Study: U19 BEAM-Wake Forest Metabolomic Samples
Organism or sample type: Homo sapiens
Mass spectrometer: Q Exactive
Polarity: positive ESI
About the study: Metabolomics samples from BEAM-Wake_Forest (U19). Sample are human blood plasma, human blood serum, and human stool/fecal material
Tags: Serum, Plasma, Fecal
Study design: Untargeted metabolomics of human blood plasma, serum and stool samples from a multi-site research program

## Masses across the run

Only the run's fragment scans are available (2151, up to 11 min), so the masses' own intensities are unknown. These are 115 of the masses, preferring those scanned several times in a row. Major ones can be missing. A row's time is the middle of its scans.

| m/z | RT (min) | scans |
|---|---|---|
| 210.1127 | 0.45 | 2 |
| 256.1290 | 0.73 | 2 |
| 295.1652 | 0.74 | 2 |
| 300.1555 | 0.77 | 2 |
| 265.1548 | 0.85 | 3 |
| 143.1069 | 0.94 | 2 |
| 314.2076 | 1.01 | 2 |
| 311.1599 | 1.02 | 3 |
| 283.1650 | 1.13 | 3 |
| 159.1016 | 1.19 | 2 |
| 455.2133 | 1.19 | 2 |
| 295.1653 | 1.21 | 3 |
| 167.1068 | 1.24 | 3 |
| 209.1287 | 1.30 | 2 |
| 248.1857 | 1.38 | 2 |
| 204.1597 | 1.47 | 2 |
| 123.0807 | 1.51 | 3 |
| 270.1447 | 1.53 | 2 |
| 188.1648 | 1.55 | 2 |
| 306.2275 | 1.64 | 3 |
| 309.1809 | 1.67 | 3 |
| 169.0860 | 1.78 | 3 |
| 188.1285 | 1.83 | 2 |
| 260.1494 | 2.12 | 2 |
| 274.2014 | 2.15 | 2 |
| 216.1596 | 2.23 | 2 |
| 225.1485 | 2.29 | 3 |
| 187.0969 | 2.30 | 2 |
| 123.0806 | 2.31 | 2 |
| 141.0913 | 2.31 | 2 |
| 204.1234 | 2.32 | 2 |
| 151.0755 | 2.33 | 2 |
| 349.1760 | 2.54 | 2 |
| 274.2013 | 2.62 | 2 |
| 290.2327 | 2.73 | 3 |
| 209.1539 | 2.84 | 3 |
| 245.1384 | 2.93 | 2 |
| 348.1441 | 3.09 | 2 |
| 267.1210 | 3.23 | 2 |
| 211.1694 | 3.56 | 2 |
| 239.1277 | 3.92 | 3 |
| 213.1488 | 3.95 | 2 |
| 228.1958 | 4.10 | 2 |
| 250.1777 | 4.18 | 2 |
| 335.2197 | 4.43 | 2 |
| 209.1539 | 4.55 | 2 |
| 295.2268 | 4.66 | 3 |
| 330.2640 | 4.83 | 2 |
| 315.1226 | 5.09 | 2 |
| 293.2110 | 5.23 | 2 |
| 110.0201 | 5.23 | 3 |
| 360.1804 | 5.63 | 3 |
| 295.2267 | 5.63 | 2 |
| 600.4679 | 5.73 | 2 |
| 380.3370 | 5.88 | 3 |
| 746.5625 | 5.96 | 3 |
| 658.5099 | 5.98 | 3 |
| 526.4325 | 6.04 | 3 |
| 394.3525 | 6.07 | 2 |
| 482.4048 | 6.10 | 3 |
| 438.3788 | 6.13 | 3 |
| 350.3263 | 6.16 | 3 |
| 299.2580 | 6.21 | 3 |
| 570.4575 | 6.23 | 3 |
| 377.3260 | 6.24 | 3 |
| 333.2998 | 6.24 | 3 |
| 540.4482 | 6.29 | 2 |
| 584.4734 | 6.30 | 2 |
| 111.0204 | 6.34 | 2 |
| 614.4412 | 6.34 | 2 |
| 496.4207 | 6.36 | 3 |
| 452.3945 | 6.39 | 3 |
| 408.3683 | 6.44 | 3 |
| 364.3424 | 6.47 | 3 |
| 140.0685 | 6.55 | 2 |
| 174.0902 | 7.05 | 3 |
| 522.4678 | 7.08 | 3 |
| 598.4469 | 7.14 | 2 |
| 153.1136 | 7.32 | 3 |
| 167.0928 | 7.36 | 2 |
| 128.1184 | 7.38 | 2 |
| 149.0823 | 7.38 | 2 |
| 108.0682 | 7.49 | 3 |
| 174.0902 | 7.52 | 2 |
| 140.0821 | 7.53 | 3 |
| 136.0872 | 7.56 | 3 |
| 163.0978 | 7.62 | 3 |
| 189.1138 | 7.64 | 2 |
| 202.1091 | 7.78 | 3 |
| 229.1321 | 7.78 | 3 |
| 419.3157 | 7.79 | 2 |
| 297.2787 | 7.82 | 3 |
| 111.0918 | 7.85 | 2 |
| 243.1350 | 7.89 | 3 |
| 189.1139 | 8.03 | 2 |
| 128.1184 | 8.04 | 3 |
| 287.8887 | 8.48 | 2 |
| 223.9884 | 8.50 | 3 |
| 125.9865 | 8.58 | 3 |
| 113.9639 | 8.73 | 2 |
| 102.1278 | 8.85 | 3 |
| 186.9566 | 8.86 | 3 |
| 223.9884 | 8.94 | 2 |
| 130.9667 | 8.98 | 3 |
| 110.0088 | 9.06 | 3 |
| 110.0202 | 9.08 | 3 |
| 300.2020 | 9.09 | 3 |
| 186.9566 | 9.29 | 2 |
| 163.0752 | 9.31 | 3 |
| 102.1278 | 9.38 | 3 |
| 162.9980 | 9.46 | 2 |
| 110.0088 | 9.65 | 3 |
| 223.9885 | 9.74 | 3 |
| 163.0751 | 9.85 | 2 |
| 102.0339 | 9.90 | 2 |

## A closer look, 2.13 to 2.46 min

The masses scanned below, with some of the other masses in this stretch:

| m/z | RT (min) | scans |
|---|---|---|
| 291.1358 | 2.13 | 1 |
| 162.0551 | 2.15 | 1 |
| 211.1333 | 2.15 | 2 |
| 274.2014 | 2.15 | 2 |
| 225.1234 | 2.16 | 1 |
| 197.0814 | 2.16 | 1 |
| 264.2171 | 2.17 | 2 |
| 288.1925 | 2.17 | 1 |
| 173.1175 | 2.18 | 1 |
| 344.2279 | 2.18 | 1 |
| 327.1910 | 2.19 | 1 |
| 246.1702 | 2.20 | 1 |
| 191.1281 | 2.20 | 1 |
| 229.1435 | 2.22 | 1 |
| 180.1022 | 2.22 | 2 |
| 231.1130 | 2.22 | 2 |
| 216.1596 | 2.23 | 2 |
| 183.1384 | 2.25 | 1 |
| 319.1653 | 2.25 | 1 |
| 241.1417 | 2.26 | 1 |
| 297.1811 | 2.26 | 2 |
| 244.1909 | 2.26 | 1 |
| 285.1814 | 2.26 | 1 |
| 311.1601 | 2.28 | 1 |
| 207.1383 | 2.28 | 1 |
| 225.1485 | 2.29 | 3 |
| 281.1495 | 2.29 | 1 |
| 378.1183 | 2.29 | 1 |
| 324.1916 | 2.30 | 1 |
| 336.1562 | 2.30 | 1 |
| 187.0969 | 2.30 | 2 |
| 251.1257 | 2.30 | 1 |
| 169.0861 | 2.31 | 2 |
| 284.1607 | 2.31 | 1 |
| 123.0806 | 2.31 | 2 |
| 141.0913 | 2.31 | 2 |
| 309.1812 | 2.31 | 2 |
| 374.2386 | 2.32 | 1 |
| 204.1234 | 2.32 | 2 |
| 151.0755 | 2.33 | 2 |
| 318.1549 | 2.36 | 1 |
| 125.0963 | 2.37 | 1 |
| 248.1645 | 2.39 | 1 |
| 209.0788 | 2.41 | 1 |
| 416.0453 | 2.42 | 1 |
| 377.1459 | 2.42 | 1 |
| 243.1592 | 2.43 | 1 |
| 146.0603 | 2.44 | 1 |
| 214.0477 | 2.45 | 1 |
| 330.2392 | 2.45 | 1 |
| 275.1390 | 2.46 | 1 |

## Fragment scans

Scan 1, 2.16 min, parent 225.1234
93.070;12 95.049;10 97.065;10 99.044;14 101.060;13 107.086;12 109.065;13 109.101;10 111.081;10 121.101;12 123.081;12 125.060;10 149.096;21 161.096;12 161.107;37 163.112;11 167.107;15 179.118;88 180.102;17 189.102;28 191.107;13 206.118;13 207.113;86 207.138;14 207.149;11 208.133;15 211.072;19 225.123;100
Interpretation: Ion C11H17N2O3+, likely [M+H]+ of C11H16N2O3; structure open. Confidence 0.86.
Peak formulas, by exact mass:
93.070 C7H9+
95.049 C6H7O+
97.065 C6H9O+
99.044 C5H7O2+
101.060 C5H9O2+
107.086 C8H11+
109.065 C7H9O+
109.101 C8H13+
111.081 C7H11O+
121.101 C9H13+
123.081 C8H11O+
125.060 C7H9O2+
149.096 C10H13O+ loss of CH4N2O2
161.107 C10H13N2+ loss of CH2O2 + H2O
167.107 C10H15O2+ loss of CH2N2O
179.118 C10H15N2O+ loss of CH2O2
180.102 C10H14NO2+ loss of CH3NO
189.102 C11H13N2O+ loss of 2 H2O
207.113 C11H15N2O2+ loss of H2O
225.123 C11H17N2O3+ (precursor)

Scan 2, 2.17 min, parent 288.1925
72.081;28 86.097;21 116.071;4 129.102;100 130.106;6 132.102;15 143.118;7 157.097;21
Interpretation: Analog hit: ValylIsoleucine | CCC(C)C(NC(=O)C(N)C(C)C)C(=O)O | [M+H]+ | delta +57.0215 | +C2H3NO. (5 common, 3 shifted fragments) Likely C13H25N3O4, observed as [M+H]+. The formula is firmer than the structure.
Peak formulas, by exact mass:
72.081 C4H10N+
86.097 C5H12N+
116.071 C5H10NO2+
129.102 C6H13N2O+
132.102 C6H14NO2+
143.118 C7H15N2O+

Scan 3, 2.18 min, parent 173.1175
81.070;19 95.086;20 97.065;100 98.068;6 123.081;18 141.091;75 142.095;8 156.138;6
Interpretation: The ion is C9H17O3+. Confidence 1.00.
Peak formulas, by exact mass:
81.070 C6H9+ loss of C3H8O3
95.086 C7H11+ loss of C2H6O3
97.065 C6H9O+ loss of C3H8O2
123.081 C8H11O+
141.091 C8H13O2+ loss of CH4O

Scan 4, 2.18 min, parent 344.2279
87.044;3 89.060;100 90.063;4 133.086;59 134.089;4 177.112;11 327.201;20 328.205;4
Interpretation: heptaethylene glycol, OCCOCCOCCOCCOCCOCCOCCO or a close isomer (C14H30O8, [M+NH4]+). Confidence 0.98. Class: Organooxygen compounds.
Peak formulas, by exact mass:
89.060 C4H9O2+
133.086 C6H13O3+
177.112 C8H17O4+
327.201 C14H31O8+ loss of NH3
Chance of each structure for C14H30O8 [M+NH4]+:
heptaethylene glycol, OCCOCCOCCOCCOCCOCCOCCO: 48%
none of these: 52%

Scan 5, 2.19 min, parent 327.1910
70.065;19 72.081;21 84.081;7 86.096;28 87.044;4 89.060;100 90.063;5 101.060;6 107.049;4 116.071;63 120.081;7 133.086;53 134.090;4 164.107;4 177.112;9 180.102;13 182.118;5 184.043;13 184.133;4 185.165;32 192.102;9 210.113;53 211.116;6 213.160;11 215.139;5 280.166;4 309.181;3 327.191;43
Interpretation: Ion C16H27N2O5+, likely [M+H]+ of C16H26N2O5; structure open. Confidence 0.77.
Peak formulas, by exact mass:
70.065 C4H8N+
72.081 C4H10N+
84.081 C5H10N+
86.096 C5H12N+
89.060 C4H9O2+
101.060 C5H9O2+
116.071 C5H10NO2+
120.081 C8H10N+
133.086 C6H13O3+
164.107 C10H14NO+
177.112 C8H17O4+
180.102 C10H14NO2+
182.118 C10H16NO2+
184.133 C10H18NO2+
185.165 C10H21N2O+
192.102 C11H14NO2+
210.113 C11H16NO3+
213.160 C11H21N2O2+
215.139 C10H19N2O3+
327.191 C16H27N2O5+ (precursor)

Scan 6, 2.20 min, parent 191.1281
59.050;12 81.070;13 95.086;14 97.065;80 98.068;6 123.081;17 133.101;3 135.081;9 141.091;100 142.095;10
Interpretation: Ion C9H19O4+, likely [M+H]+ of C9H18O4; structure open. Confidence 0.96.
Peak formulas, by exact mass:
59.050 C3H7O+
81.070 C6H9+
95.086 C7H11+
97.065 C6H9O+
123.081 C8H11O+
141.091 C8H13O2+
Chance of each structure for C9H18O4 [M+H]+:
2-(methoxymethyl)-4,6-dimethyloxane-3,5-diol, COCC1OC(C)C(O)C(C)C1O: 4%
methyl (6S)-6,8-dihydroxyoctanoate, COC(=O)CCCCC(O)CCO: 4%
2-(methoxymethyl)-5,6-dimethyloxane-3,4-diol, COCC1OC(C)C(C)C(O)C1O: 4%
none of these: 88%

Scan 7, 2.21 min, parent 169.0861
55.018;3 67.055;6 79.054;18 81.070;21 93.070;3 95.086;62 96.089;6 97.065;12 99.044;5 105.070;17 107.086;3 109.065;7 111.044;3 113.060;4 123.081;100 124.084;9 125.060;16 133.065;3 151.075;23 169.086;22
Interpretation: The ion is C9H13O3+. Confidence 1.00.
Peak formulas, by exact mass:
67.055 C5H7+
79.054 C6H7+ loss of C3H6O3
81.070 C6H9+ loss of C3H4O3
95.086 C7H11+ loss of C2H2O3
97.065 C6H9O+ loss of C3H4O2
99.044 C5H7O2+ loss of C4H6O
105.070 C8H9+ loss of CH2O2 + H2O
109.065 C7H9O+ loss of C2H4O2
113.060 C6H9O2+ loss of C3H4O
123.081 C8H11O+ loss of CH2O2
125.060 C7H9O2+ loss of C2H4O
151.075 C9H11O2+ loss of H2O
169.086 C9H13O3+ (precursor)

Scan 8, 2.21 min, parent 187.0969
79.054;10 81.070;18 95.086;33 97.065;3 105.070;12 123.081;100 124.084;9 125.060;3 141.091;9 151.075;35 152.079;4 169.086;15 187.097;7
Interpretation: The ion is C9H15O4+. Confidence 1.00.
Peak formulas, by exact mass:
79.054 C6H7+
81.070 C6H9+
95.086 C7H11+ loss of C2H4O4
105.070 C8H9+
123.081 C8H11O+ loss of CH2O2 + H2O
141.091 C8H13O2+ loss of CH2O2
151.075 C9H11O2+ loss of 2 H2O
169.086 C9H13O3+ loss of H2O
187.097 C9H15O4+ (precursor)

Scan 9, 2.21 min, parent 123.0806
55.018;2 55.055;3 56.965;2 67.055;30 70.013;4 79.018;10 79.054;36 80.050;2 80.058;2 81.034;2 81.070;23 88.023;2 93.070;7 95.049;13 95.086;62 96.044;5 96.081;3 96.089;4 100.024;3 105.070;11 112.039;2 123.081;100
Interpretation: The ion is C8H11O+. Confidence 1.00.
Peak formulas, by exact mass:
55.055 C4H7+ loss of C4H4O
67.055 C5H7+ loss of C3H4O
79.018 C5H3O+ loss of C3H8
79.054 C6H7+ loss of C2H4O
81.070 C6H9+ loss of C2H2O
93.070 C7H9+ loss of CH2O
95.049 C6H7O+ loss of C2H4
95.086 C7H11+ loss of CO
105.070 C8H9+ loss of H2O
123.081 C8H11O+ (precursor)

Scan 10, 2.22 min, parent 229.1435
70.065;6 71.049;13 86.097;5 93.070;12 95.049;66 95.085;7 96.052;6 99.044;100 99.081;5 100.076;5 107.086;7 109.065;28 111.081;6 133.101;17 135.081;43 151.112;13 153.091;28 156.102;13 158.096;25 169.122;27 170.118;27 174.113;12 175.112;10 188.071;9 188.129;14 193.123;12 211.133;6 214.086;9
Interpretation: Ion C12H21O4+, likely [M+H]+ of C12H20O4; structure open. Confidence 0.92.
Peak formulas, by exact mass:
71.049 C4H7O+
93.070 C7H9+
95.049 C6H7O+
95.085 C7H11+
99.044 C5H7O2+
99.081 C6H11O+
107.086 C8H11+
109.065 C7H9O+
111.081 C7H11O+
133.101 C10H13+
135.081 C9H11O+
151.112 C10H15O+ loss of C2H6O3
153.091 C9H13O2+ loss of C3H8O2
169.122 C10H17O2+ loss of C2H4O2
175.112 C12H15O+ loss of 3 H2O
193.123 C12H17O2+ loss of 2 H2O
211.133 C12H19O3+ loss of H2O

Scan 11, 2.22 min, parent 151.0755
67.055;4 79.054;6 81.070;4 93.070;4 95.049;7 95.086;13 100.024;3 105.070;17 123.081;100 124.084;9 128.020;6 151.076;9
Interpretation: The ion is C9H11O2+. Confidence 1.00.
Peak formulas, by exact mass:
79.054 C6H7+ loss of C3H4O2
81.070 C6H9+ loss of C3H2O2
95.049 C6H7O+ loss of C3H4O
95.086 C7H11+ loss of C2O2
105.070 C8H9+ loss of CH2O2
123.081 C8H11O+ loss of CO
151.076 C9H11O2+ (precursor)

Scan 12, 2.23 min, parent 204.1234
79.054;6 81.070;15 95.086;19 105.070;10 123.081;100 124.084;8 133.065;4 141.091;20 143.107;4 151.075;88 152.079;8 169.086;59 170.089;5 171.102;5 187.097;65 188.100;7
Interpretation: Ion C9H18NO4+, likely [M+NH4]+ of C9H14O4; structure open. Confidence 0.98.
Peak formulas, by exact mass:
79.054 C6H7+
81.070 C6H9+
95.086 C7H11+
105.070 C8H9+
123.081 C8H11O+
133.065 C9H9O+
141.091 C8H13O2+ loss of CH5NO2
151.075 C9H11O2+ loss of 2 H2O + NH3
169.086 C9H13O3+ loss of H2O + NH3
187.097 C9H15O4+ loss of NH3

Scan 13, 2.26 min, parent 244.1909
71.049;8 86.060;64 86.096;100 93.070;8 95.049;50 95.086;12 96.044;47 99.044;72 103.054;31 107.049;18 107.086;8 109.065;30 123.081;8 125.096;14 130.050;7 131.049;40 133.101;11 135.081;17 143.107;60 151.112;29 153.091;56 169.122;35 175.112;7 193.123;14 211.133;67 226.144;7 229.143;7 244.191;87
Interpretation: Ion C13H26NO3+, likely [M+H]+ of C13H25NO3; structure open. Confidence 0.91.
Peak formulas, by exact mass:
71.049 C4H7O+
86.060 C4H8NO+
86.096 C5H12N+
93.070 C7H9+
95.049 C6H7O+
95.086 C7H11+
96.044 C5H6NO+
99.044 C5H7O2+
103.054 C8H7+
107.049 C7H7O+
107.086 C8H11+
109.065 C7H9O+
123.081 C8H11O+
125.096 C8H13O+
130.050 C5H8NO3+
133.101 C10H13+
143.107 C8H15O2+
151.112 C10H15O+
169.122 C10H17O2+ loss of C3H9NO
244.191 C13H26NO3+ (precursor)

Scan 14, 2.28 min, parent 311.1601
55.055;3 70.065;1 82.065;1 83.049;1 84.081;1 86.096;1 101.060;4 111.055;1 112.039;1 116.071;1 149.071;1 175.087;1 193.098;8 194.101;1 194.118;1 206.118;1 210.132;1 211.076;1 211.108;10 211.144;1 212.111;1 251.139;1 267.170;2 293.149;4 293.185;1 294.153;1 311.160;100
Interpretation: Best ion formula, uncertain: C15H23N2O5+. Confidence 0.68.
Peak formulas, by exact mass:
55.055 C4H7+
70.065 C4H8N+
82.065 C5H8N+
83.049 C5H7O+
84.081 C5H10N+
86.096 C5H12N+
101.060 C5H9O2+
111.055 C5H7N2O+
112.039 C5H6NO2+
116.071 C5H10NO2+
149.071 C8H9N2O+
175.087 C10H11N2O+
193.098 C10H13N2O2+
194.118 C11H16NO2+
206.118 C12H16NO2+
211.076 C14H11O2+
211.108 C10H15N2O3+
211.144 C11H19N2O2+
251.139 C13H19N2O3+ loss of C2H4O2
267.170 C14H23N2O3+ loss of CO2
293.149 C15H21N2O4+ loss of H2O
311.160 C15H23N2O5+ (precursor)
Chance of each structure for C15H22N2O5 [M+H]+:
5-[[3-(4-carboxybutoxy)-2-pyridinyl]amino]pentanoic acid, O=C(O)CCCCNc1ncccc1OCCCCC(=O)O: 31%
O=C(O)CCCCN(CCCCC(=O)O)c1ncccc1O (in silico): 3%
none of these: 66%

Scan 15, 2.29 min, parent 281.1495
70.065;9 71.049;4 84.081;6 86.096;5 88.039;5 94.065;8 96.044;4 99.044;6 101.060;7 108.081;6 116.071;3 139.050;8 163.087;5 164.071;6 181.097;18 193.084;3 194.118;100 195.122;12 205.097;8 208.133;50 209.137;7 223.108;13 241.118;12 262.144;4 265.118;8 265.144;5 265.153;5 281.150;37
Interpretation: Ion C14H21N2O4+, likely [M+H]+ of C14H20N2O4; structure open. Confidence 0.83.
Peak formulas, by exact mass:
70.065 C4H8N+
84.081 C5H10N+
86.096 C5H12N+
88.039 C3H6NO2+
94.065 C6H8N+
96.044 C5H6NO+
99.044 C5H7O2+
101.060 C5H9O2+
108.081 C7H10N+
139.050 C6H7N2O2+
163.087 C9H11N2O+
164.071 C9H10NO2+
181.097 C9H13N2O2+
194.118 C11H16NO2+ loss of C3H5NO2
205.097 C11H13N2O2+ loss of C3H8O2
208.133 C12H18NO2+ loss of C2H3NO2
223.108 C11H15N2O3+ loss of C3H6O
241.118 C11H17N2O4+ loss of C3H4
265.118 C13H17N2O4+ loss of CH4
281.150 C14H21N2O4+ (precursor)

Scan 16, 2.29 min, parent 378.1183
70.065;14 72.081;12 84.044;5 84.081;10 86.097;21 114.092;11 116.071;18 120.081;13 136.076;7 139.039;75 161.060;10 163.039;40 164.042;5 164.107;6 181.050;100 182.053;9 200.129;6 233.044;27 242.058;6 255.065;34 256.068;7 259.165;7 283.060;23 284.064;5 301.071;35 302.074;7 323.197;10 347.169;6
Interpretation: The ion is C18H20NO8+. Confidence 0.98.
Peak formulas, by exact mass:
139.039 C7H7O3+
161.060 C10H9O2+
163.039 C9H7O3+
164.107 C10H14NO+
181.050 C9H9O4+
233.044 C12H9O5+
255.065 C15H11O4+
283.060 C16H11O5+
301.071 C16H13O6+ loss of C2H7NO2

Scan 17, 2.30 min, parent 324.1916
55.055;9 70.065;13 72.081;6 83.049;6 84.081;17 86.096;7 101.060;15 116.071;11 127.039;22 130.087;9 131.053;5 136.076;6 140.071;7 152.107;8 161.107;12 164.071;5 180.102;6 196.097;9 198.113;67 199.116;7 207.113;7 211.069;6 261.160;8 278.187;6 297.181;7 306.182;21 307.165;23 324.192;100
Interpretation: The ion is C16H26N3O4+. Confidence 0.96.
Peak formulas, by exact mass:
55.055 C4H7+
70.065 C4H8N+
72.081 C4H10N+
83.049 C5H7O+
84.081 C5H10N+
86.096 C5H12N+
101.060 C5H9O2+
116.071 C5H10NO2+
127.039 C6H7O3+
130.087 C6H12NO2+
136.076 C8H10NO+
140.071 C7H10NO2+
152.107 C9H14NO+
161.107 C10H13N2+
164.071 C9H10NO2+
180.102 C10H14NO2+
196.097 C10H14NO3+
198.113 C10H16NO3+
207.113 C11H15N2O2+
261.160 C15H21N2O2+ loss of CH5NO2
278.187 C15H24N3O2+ loss of CH2O2
297.181 C15H25N2O4+ loss of HCN
306.182 C16H24N3O3+ loss of H2O
307.165 C16H23N2O4+ loss of NH3
324.192 C16H26N3O4+ (precursor)

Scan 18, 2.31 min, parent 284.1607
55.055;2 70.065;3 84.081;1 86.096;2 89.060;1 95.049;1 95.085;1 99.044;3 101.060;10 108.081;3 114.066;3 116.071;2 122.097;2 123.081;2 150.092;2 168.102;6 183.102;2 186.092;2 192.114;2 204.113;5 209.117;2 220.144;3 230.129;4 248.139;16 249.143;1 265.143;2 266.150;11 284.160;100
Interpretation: Best ion formula, uncertain: C13H22N3O4+. Confidence 0.59.
Peak formulas, by exact mass:
55.055 C4H7+
70.065 C4H8N+
84.081 C5H10N+
86.096 C5H12N+
89.060 C4H9O2+
95.049 C6H7O+
95.085 C7H11+
99.044 C5H7O2+
101.060 C5H9O2+
108.081 C7H10N+
114.066 C4H8N3O+
116.071 C5H10NO2+
122.097 C8H12N+
123.081 C8H11O+
150.092 C9H12NO+
168.102 C9H14NO2+
183.102 C10H15O3+
186.092 C12H12NO+
192.114 C10H14N3O+ loss of C3H8O3
204.113 C11H14N3O+
209.117 C12H17O3+ loss of CH5N3O
220.144 C12H18N3O+ loss of CH2O2 + H2O
230.129 C13H16N3O+ loss of 3 H2O
248.139 C13H18N3O2+ loss of 2 H2O
265.143 C13H19N3O3+•
266.150 C13H20N3O3+ loss of H2O
284.160 C13H22N3O4+ (precursor)

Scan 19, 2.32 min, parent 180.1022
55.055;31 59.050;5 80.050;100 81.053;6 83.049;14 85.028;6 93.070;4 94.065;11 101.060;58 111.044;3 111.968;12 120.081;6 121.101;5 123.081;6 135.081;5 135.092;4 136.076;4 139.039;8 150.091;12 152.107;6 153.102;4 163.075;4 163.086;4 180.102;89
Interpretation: The ion is C10H14NO2+. Confidence 0.99.
Peak formulas, by exact mass:
55.055 C4H7+
59.050 C3H7O+
80.050 C5H6N+
83.049 C5H7O+ loss of C5H7NO
85.028 C4H5O2+ loss of C6H9N
93.070 C7H9+ loss of C3H5NO2
94.065 C6H8N+ loss of C4H6O2
101.060 C5H9O2+ loss of C5H5N
120.081 C8H10N+ loss of C2H4O2
121.101 C9H13+ loss of CHNO2
123.081 C8H11O+ loss of C2H3NO
135.081 C9H11O+ loss of CH3NO
150.091 C9H12NO+ loss of CH2O
152.107 C9H14NO+ loss of CO
180.102 C10H14NO2+ (precursor)

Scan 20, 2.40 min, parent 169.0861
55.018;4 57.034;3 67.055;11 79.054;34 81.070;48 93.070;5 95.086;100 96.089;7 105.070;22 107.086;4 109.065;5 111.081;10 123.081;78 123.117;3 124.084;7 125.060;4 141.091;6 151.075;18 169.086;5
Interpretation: Comes out with scan 12, and the two masses fit one molecule, C9H14O4, as [M+NH4]+ there and [M+H-H2O]+ here. The ion is then C9H13O3+.
Peak formulas, by exact mass:
67.055 C5H7+
79.054 C6H7+ loss of C3H6O3
81.070 C6H9+ loss of C3H4O3
93.070 C7H9+ loss of C2H4O3
95.086 C7H11+ loss of C2H2O3
105.070 C8H9+ loss of CH2O2 + H2O
107.086 C8H11+ loss of CH2O3
109.065 C7H9O+ loss of C2H4O2
111.081 C7H11O+ loss of C2H2O2
123.081 C8H11O+ loss of CH2O2
125.060 C7H9O2+ loss of C2H4O
141.091 C8H13O2+ loss of CO
151.075 C9H11O2+ loss of H2O
169.086 C9H13O3+ (precursor)

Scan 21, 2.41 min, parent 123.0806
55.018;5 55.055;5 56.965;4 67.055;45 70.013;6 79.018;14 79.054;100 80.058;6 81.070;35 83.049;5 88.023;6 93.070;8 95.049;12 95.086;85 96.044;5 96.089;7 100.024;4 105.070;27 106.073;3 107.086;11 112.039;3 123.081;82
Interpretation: The ion is C8H11O+. Confidence 1.00.
Peak formulas, by exact mass:
55.018 C3H3O+ loss of C5H8
55.055 C4H7+ loss of C4H4O
67.055 C5H7+ loss of C3H4O
79.018 C5H3O+ loss of C3H8
79.054 C6H7+ loss of C2H4O
81.070 C6H9+ loss of C2H2O
83.049 C5H7O+ loss of C3H4
93.070 C7H9+ loss of CH2O
95.049 C6H7O+ loss of C2H4
95.086 C7H11+ loss of CO
105.070 C8H9+ loss of H2O
123.081 C8H11O+ (precursor)

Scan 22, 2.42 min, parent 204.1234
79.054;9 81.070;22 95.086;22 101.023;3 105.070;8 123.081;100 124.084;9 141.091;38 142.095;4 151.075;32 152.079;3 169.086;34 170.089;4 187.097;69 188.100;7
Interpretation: The ion is C9H18NO4+. Confidence 1.00.
Peak formulas, by exact mass:
79.054 C6H7+
81.070 C6H9+
95.086 C7H11+
105.070 C8H9+
123.081 C8H11O+
141.091 C8H13O2+ loss of CH5NO2
151.075 C9H11O2+ loss of 2 H2O + NH3
169.086 C9H13O3+ loss of H2O + NH3
187.097 C9H15O4+ loss of NH3

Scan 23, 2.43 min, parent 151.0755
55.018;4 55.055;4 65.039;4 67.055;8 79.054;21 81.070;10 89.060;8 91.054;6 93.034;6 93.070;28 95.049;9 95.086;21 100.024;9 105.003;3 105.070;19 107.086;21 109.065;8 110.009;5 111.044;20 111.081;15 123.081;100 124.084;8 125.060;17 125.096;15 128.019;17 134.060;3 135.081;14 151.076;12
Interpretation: Elutes with scan 12, and the two masses fit one molecule, C9H14O4, as [M+NH4]+ there and [M+H-2H2O]+ here. That would make the ion C9H11O2+.
Peak formulas, by exact mass:
55.018 C3H3O+ loss of C6H8O
65.039 C5H5+ loss of C4H6O2
67.055 C5H7+ loss of C4H4O2
79.054 C6H7+ loss of C3H4O2
81.070 C6H9+ loss of C3H2O2
91.054 C7H7+ loss of C2H4O2
93.034 C6H5O+ loss of C3H6O
93.070 C7H9+ loss of C2H2O2
95.049 C6H7O+ loss of C3H4O
95.086 C7H11+ loss of C2O2
105.070 C8H9+ loss of CH2O2
107.086 C8H11+ loss of CO2
109.065 C7H9O+ loss of C2H2O
111.044 C6H7O2+ loss of C3H4
123.081 C8H11O+ loss of CO
125.060 C7H9O2+ loss of C2H2
151.076 C9H11O2+ (precursor)

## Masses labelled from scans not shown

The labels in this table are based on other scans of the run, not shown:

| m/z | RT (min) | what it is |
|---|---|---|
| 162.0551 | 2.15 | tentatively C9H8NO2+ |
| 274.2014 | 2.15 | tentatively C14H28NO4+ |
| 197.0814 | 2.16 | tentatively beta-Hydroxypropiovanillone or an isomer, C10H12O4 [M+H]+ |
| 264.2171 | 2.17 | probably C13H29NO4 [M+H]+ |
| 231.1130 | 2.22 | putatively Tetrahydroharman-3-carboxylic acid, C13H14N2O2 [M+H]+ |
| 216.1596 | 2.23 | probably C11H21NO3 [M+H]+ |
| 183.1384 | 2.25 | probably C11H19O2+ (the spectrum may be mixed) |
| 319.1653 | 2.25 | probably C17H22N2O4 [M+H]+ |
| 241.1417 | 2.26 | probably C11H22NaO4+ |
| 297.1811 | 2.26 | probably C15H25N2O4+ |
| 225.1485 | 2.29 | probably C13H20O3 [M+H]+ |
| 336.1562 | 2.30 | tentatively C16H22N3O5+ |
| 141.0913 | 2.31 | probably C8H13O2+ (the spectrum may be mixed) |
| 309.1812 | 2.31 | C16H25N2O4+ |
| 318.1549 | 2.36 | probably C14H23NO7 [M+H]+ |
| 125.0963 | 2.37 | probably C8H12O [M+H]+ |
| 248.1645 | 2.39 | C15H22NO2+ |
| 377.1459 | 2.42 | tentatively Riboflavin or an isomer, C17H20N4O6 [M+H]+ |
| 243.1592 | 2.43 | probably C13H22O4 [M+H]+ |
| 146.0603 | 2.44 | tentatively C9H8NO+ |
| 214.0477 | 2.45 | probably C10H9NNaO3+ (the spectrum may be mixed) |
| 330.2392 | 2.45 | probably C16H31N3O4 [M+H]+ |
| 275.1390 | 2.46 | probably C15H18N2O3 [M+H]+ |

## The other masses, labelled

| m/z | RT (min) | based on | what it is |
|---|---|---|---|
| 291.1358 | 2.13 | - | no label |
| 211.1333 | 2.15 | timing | probably [M+H-H2O]+ of the molecule that gives 229.1435 (C12H20O4) |
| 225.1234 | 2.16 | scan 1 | probably C11H16N2O3 [M+H]+ |
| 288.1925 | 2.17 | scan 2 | probably C13H25N3O4 [M+H]+ |
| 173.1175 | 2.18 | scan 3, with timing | probably [M+H-H2O]+ of the molecule that gives 191.1281 (C9H18O4) |
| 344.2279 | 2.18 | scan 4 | heptaethylene glycol or an isomer, C14H30O8 [M+NH4]+, usually a lab contaminant |
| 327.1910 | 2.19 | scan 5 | probably C16H26N2O5 [M+H]+ |
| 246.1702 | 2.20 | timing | probably [M+NH4]+ of the molecule that gives 229.1435 (C12H20O4) |
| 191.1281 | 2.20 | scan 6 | probably C9H18O4 [M+H]+ |
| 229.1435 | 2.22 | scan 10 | probably C12H20O4 [M+H]+ |
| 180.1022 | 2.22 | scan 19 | C10H14NO2+ |
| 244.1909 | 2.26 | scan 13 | probably C13H25NO3 [M+H]+ |
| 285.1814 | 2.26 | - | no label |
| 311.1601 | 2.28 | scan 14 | tentatively C15H23N2O5+ |
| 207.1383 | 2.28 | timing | probably [M+H-H2O]+ of the molecule that gives 225.1485 (C13H20O3) |
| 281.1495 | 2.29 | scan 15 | probably C14H20N2O4 [M+H]+ |
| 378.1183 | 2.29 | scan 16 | C18H20NO8+ |
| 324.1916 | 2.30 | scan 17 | C16H26N3O4+ |
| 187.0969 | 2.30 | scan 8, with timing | probably [M+H]+ of the molecule that gives 204.1234 (C9H14O4) |
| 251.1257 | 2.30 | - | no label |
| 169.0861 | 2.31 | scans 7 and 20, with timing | probably [M+H-H2O]+ of the molecule that gives 204.1234 (C9H14O4) |
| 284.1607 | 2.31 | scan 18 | tentatively C13H22N3O4+ |
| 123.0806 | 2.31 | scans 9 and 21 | C8H11O+ |
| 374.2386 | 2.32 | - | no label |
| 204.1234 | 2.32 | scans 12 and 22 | probably C9H14O4 [M+NH4]+ |
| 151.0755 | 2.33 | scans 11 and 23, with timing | probably [M+H-2H2O]+ of the molecule that gives 204.1234 (C9H14O4) |
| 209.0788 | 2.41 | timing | probably [M+Na]+ of the molecule that gives 204.1234 (C9H14O4) |
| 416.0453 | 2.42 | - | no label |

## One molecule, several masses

- At 2.20 min, 2 masses probably come from one molecule, C9H18O4: 191.1281 [M+H]+ and 173.1175 [M+H-H2O]+.
- At 2.22 min, 3 masses probably come from one molecule, C12H20O4: 229.1435 [M+H]+, 246.1702 [M+NH4]+ and 211.1333 [M+H-H2O]+.
- At 2.29 min, 2 masses probably come from one molecule, C13H20O3: 225.1485 [M+H]+ and 207.1383 [M+H-H2O]+.
- At 2.32 min, 5 masses probably come from one molecule, C9H14O4: 204.1234 [M+NH4]+, 187.0969 [M+H]+, 209.0788 [M+Na]+, 169.0861 [M+H-H2O]+ and 151.0755 [M+H-2H2O]+.